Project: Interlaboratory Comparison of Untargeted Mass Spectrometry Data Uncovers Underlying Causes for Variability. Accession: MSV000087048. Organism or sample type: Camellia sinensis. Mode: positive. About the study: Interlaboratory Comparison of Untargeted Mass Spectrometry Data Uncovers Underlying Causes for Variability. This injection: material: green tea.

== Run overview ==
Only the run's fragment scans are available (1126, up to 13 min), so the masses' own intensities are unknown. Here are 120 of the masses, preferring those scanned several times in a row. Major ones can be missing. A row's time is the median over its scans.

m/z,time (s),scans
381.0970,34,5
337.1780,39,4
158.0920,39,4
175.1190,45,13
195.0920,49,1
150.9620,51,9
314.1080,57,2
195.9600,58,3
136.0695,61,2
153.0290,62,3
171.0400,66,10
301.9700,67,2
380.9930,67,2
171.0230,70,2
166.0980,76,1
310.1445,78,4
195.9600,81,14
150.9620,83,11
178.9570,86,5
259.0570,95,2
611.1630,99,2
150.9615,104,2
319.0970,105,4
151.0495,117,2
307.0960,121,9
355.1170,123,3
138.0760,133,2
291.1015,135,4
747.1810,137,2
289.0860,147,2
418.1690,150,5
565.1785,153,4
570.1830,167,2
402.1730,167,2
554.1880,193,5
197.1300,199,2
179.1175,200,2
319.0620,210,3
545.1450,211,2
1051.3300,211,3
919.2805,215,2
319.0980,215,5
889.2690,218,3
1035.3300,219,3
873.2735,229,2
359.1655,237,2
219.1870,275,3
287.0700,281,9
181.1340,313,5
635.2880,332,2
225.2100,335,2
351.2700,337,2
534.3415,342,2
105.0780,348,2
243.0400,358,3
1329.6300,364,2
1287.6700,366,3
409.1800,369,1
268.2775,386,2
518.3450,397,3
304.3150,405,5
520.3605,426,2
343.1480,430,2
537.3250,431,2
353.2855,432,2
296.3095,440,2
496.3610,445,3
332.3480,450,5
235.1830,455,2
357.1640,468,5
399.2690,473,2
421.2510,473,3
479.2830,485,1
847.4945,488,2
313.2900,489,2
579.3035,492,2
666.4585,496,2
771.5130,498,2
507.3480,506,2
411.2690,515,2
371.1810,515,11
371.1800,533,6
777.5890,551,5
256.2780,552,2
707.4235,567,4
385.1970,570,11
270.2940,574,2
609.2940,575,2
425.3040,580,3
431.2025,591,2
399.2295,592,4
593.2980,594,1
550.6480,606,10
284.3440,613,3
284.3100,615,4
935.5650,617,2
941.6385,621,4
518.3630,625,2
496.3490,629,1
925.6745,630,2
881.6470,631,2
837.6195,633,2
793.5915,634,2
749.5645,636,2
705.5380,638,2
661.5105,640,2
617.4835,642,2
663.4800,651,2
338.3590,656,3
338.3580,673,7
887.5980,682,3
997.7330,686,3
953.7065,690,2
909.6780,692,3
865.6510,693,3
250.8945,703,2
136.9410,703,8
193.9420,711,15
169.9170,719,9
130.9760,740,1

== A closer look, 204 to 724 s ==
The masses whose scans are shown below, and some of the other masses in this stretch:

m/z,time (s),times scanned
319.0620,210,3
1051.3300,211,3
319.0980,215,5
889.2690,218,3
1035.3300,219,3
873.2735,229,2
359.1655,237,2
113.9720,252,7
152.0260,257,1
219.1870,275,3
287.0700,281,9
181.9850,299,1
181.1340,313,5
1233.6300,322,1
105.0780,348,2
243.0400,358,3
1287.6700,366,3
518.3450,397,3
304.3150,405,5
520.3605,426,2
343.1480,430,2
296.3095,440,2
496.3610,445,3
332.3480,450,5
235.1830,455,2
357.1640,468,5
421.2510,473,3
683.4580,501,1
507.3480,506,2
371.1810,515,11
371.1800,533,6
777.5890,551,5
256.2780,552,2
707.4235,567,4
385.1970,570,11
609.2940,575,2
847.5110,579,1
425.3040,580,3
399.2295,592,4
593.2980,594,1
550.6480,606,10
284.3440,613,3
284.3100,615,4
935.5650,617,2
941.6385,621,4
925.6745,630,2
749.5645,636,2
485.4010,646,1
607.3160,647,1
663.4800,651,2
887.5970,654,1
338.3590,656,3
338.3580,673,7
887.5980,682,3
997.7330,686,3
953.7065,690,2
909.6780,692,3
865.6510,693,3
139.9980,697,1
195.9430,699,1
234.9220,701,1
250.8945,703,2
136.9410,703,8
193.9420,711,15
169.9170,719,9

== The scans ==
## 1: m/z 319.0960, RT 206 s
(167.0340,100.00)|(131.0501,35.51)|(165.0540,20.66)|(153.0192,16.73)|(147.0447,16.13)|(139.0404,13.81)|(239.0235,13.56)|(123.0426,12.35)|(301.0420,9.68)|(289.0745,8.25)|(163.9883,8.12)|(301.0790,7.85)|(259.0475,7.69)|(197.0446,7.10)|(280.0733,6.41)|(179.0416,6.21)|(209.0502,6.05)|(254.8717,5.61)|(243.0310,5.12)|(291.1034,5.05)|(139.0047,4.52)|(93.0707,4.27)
Tentative composition C20H15O4+. This scan alone may not settle the call.
Peak formulas, by exact mass: m/z 123.0426 C7H7O2+; m/z 131.0501 C9H7O+; m/z 139.0404 C7H7O3+; m/z 147.0447 C9H7O2+; m/z 153.0192 C7H5O4+; m/z 165.0540 C9H9O3+; m/z 167.0340 C8H7O4+; m/z 291.1034 C19H15O3+ (loss of CO)

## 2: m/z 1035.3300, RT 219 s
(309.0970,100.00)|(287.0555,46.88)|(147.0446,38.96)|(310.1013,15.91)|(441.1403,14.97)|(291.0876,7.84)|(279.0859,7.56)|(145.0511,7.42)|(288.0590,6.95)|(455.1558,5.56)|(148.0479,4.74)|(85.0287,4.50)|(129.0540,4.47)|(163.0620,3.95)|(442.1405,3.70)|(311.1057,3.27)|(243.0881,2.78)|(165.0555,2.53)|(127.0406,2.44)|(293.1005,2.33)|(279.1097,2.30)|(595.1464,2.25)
Tentative composition C48H59O25+.
Peak formulas, by exact mass: m/z 85.0287 C4H5O2+; m/z 129.0540 C6H9O3+; m/z 145.0511 C6H9O4+; m/z 147.0446 C9H7O2+; m/z 279.0859 C14H15O6+; m/z 287.0555 C15H11O6+; m/z 291.0876 C15H15O6+; m/z 309.0970 C15H17O7+; m/z 441.1403 C20H25O11+; m/z 455.1558 C21H27O11+

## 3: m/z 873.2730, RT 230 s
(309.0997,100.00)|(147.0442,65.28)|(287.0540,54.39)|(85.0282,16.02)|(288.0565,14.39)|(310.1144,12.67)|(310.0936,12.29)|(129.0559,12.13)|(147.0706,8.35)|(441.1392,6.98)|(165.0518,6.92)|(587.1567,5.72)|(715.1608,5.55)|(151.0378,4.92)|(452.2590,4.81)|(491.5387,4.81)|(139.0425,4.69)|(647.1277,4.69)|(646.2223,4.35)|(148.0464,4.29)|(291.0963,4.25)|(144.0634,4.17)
Tentative composition C42H49O20+. Another ion of the same compound would help confirm this.
Peak formulas, by exact mass: m/z 85.0282 C4H5O2+; m/z 129.0559 C6H9O3+; m/z 147.0442 C9H7O2+; m/z 151.0378 C8H7O3+; m/z 287.0540 C15H11O6+; m/z 309.0997 C15H17O7+; m/z 441.1392 C20H25O11+; m/z 647.1277 C29H27O17+

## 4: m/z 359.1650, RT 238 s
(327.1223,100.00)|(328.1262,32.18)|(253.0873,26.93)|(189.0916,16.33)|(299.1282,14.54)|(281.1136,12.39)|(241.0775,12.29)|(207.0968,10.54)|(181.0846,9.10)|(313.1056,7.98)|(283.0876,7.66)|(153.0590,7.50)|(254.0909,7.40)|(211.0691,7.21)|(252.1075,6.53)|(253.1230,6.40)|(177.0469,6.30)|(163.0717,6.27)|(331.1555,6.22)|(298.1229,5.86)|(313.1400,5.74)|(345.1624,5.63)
Reads as metal adduct ion.

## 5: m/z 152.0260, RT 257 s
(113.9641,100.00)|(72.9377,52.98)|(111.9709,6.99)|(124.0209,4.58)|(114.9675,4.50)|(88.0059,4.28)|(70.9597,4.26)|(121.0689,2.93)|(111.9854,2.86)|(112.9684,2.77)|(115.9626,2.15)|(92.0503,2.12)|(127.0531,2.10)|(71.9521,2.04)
Reads as inorganic or metal-containing ion.

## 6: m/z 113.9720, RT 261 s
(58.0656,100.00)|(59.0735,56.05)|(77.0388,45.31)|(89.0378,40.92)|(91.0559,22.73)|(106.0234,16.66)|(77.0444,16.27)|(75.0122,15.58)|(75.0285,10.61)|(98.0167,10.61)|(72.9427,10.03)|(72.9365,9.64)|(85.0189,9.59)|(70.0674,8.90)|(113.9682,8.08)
Reads as inorganic or metal-containing ion. This scan alone may not settle the call.

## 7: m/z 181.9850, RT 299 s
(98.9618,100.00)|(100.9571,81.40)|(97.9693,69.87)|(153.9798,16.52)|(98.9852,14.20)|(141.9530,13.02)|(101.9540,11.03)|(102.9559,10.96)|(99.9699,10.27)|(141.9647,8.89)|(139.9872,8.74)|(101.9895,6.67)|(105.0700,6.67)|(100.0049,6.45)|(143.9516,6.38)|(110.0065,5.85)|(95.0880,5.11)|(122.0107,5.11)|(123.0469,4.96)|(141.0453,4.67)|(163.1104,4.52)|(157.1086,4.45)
Reads as inorganic or metal-containing ion.

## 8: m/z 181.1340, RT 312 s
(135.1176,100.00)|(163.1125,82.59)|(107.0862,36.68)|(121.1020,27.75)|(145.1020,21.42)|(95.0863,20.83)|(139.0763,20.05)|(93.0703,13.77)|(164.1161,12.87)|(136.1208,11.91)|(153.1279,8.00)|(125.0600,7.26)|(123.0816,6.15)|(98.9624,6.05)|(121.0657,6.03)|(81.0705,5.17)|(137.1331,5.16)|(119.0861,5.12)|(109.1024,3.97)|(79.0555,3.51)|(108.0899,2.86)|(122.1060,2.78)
Tentative composition C10H17N2O+. Another ion of the same compound would help confirm this.

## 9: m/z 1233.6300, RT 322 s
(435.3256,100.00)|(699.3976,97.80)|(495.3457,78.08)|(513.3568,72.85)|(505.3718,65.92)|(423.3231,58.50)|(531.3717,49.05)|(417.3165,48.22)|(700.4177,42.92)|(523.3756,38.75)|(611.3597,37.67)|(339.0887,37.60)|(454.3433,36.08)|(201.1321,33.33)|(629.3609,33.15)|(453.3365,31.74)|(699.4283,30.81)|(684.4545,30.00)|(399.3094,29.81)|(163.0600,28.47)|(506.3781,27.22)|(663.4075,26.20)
Tentative composition C60H97O26+.
Peak formulas, by exact mass: m/z 163.0600 C6H11O5+; m/z 339.0887 C19H15O6+; m/z 399.3094 C23H43O5+; m/z 417.3165 C30H41O+; m/z 423.3231 C29H43O2+; m/z 435.3256 C30H43O2+; m/z 453.3365 C30H45O3+; m/z 495.3457 C32H47O4+; m/z 513.3568 C32H49O5+

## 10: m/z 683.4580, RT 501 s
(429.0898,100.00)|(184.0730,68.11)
Reads as siloxane background ion. This scan alone may not settle the call.

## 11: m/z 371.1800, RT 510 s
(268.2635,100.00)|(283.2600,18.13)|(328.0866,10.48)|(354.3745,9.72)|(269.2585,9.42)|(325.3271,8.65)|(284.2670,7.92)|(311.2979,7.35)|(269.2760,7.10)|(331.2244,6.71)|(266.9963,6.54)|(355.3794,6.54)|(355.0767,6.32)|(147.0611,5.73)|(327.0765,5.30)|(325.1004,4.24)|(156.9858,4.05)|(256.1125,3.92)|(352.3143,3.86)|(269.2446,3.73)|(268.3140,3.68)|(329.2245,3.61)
Reads as siloxane background ion. This scan alone may not settle the call.

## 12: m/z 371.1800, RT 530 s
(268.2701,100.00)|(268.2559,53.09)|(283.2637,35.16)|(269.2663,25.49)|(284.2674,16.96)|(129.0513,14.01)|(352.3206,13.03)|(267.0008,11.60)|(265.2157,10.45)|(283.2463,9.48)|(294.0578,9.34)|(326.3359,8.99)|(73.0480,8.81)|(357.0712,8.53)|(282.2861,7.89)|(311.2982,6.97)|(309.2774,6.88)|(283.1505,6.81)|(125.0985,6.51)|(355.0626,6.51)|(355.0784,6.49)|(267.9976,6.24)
Reads as siloxane background ion. This scan alone may not settle the call.

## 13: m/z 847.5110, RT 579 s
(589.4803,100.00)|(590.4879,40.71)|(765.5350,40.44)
Reads as siloxane background ion. This scan alone may not settle the call.

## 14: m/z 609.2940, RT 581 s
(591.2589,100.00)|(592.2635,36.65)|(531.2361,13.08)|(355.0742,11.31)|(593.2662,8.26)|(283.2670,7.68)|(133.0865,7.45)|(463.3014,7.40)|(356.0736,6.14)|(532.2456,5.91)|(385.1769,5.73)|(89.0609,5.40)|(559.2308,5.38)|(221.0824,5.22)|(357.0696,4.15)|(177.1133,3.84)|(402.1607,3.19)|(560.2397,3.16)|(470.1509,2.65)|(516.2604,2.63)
Reads as siloxane background ion. This scan alone may not settle the call.

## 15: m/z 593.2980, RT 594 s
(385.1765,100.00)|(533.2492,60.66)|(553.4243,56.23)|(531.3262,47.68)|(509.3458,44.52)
Reads as siloxane background ion. This scan alone may not settle the call.

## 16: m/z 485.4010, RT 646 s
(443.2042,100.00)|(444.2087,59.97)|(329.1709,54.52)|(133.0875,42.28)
Reads as siloxane background ion. This scan alone may not settle the call.

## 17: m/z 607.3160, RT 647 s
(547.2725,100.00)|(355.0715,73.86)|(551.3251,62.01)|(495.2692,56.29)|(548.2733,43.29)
Reads as siloxane background ion. This scan alone may not settle the call.

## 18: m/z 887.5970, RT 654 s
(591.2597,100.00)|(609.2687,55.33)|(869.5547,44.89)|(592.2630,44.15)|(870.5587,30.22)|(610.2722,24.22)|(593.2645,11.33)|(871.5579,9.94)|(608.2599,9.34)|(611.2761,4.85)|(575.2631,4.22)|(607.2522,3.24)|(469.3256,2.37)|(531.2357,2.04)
Reads as siloxane background ion. This scan alone may not settle the call.

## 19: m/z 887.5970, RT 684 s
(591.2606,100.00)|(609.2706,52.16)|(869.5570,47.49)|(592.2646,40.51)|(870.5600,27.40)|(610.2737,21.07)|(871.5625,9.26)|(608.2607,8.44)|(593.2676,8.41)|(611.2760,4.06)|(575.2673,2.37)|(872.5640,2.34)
Reads as siloxane background ion. This scan alone may not settle the call.

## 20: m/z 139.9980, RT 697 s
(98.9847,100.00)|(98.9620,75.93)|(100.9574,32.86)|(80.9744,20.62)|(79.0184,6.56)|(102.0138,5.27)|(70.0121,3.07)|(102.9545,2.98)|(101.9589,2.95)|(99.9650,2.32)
Reads as inorganic or metal-containing ion.

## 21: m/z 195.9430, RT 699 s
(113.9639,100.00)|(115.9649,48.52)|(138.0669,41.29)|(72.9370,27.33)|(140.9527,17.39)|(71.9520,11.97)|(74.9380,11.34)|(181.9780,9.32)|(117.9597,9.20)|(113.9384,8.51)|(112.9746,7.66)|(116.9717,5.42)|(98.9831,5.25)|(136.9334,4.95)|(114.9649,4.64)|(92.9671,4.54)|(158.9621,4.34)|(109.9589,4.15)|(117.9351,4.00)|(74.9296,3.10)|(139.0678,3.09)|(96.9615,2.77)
Reads as inorganic or metal-containing ion.

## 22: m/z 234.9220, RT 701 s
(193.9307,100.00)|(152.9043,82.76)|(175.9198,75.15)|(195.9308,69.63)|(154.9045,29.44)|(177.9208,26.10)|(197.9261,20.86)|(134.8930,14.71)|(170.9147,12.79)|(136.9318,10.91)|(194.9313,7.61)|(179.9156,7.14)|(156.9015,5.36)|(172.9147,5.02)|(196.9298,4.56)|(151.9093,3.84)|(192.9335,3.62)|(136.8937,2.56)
Reads as inorganic or metal-containing ion.

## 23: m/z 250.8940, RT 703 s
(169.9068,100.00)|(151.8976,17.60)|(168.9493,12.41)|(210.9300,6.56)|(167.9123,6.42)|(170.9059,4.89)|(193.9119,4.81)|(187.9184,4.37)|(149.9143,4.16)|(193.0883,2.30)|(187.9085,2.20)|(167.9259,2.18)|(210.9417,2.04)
Reads as inorganic or metal-containing ion.

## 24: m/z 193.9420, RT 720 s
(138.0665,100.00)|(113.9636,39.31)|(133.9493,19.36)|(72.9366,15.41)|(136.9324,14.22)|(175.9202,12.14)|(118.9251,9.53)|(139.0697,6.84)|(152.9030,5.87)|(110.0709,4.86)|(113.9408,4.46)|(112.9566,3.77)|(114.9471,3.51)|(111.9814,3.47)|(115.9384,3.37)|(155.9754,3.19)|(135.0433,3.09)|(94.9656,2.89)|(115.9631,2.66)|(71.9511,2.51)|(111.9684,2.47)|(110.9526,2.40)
Reads as inorganic or metal-containing ion.

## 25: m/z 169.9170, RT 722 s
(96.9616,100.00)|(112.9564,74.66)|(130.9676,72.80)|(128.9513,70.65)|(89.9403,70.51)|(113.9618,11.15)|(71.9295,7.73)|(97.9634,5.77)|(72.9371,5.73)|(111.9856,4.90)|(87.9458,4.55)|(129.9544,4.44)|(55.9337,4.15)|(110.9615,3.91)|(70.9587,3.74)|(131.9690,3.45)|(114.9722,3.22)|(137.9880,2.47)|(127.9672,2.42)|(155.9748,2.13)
Reads as inorganic or metal-containing ion.

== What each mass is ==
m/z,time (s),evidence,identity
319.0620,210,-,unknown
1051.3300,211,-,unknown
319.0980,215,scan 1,tentatively C20H15O4+
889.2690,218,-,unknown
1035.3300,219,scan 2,tentatively C48H59O25+
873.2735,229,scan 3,tentatively C42H49O20+
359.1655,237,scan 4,probably a metal adduct ion
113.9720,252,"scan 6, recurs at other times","probably an inorganic or metal-containing ion (perhaps background, or a peak's tail)"
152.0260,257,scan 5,probably an inorganic or metal-containing ion
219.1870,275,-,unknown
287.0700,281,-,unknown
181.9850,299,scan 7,probably an inorganic or metal-containing ion
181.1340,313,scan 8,tentatively C10H17N2O+
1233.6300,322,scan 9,tentatively C60H97O26+
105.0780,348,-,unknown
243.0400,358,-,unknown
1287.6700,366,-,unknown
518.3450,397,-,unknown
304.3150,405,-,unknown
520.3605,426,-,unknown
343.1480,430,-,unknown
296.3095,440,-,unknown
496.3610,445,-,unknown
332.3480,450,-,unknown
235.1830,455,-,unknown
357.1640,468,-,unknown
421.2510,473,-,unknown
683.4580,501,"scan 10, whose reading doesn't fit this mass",unknown
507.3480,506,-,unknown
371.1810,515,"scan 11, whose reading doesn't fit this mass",unknown
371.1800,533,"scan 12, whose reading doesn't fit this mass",unknown
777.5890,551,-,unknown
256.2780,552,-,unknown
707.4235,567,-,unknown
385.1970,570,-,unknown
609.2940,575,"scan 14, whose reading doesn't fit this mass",unknown
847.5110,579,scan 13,probably a siloxane background ion
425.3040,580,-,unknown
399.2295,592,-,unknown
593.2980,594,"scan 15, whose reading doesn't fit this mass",unknown
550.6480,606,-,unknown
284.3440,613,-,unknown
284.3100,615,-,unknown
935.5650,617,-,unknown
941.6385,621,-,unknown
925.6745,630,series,"probably a PEG-type polymer or detergent, in a series 44.026 Da apart in neutral mass"
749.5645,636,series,"probably a PEG-type polymer or detergent, in a series 44.026 Da apart in neutral mass"
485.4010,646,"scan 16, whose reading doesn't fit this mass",unknown
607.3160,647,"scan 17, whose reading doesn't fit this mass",unknown
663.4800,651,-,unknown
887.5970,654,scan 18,probably a siloxane background ion
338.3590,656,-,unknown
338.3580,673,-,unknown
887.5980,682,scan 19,probably a siloxane background ion
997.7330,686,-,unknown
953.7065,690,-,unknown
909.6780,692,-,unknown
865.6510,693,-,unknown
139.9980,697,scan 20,probably an inorganic or metal-containing ion
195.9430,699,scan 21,probably an inorganic or metal-containing ion
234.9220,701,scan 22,probably an inorganic or metal-containing ion
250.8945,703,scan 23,probably an inorganic or metal-containing ion
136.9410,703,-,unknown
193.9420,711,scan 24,probably an inorganic or metal-containing ion
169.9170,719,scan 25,probably an inorganic or metal-containing ion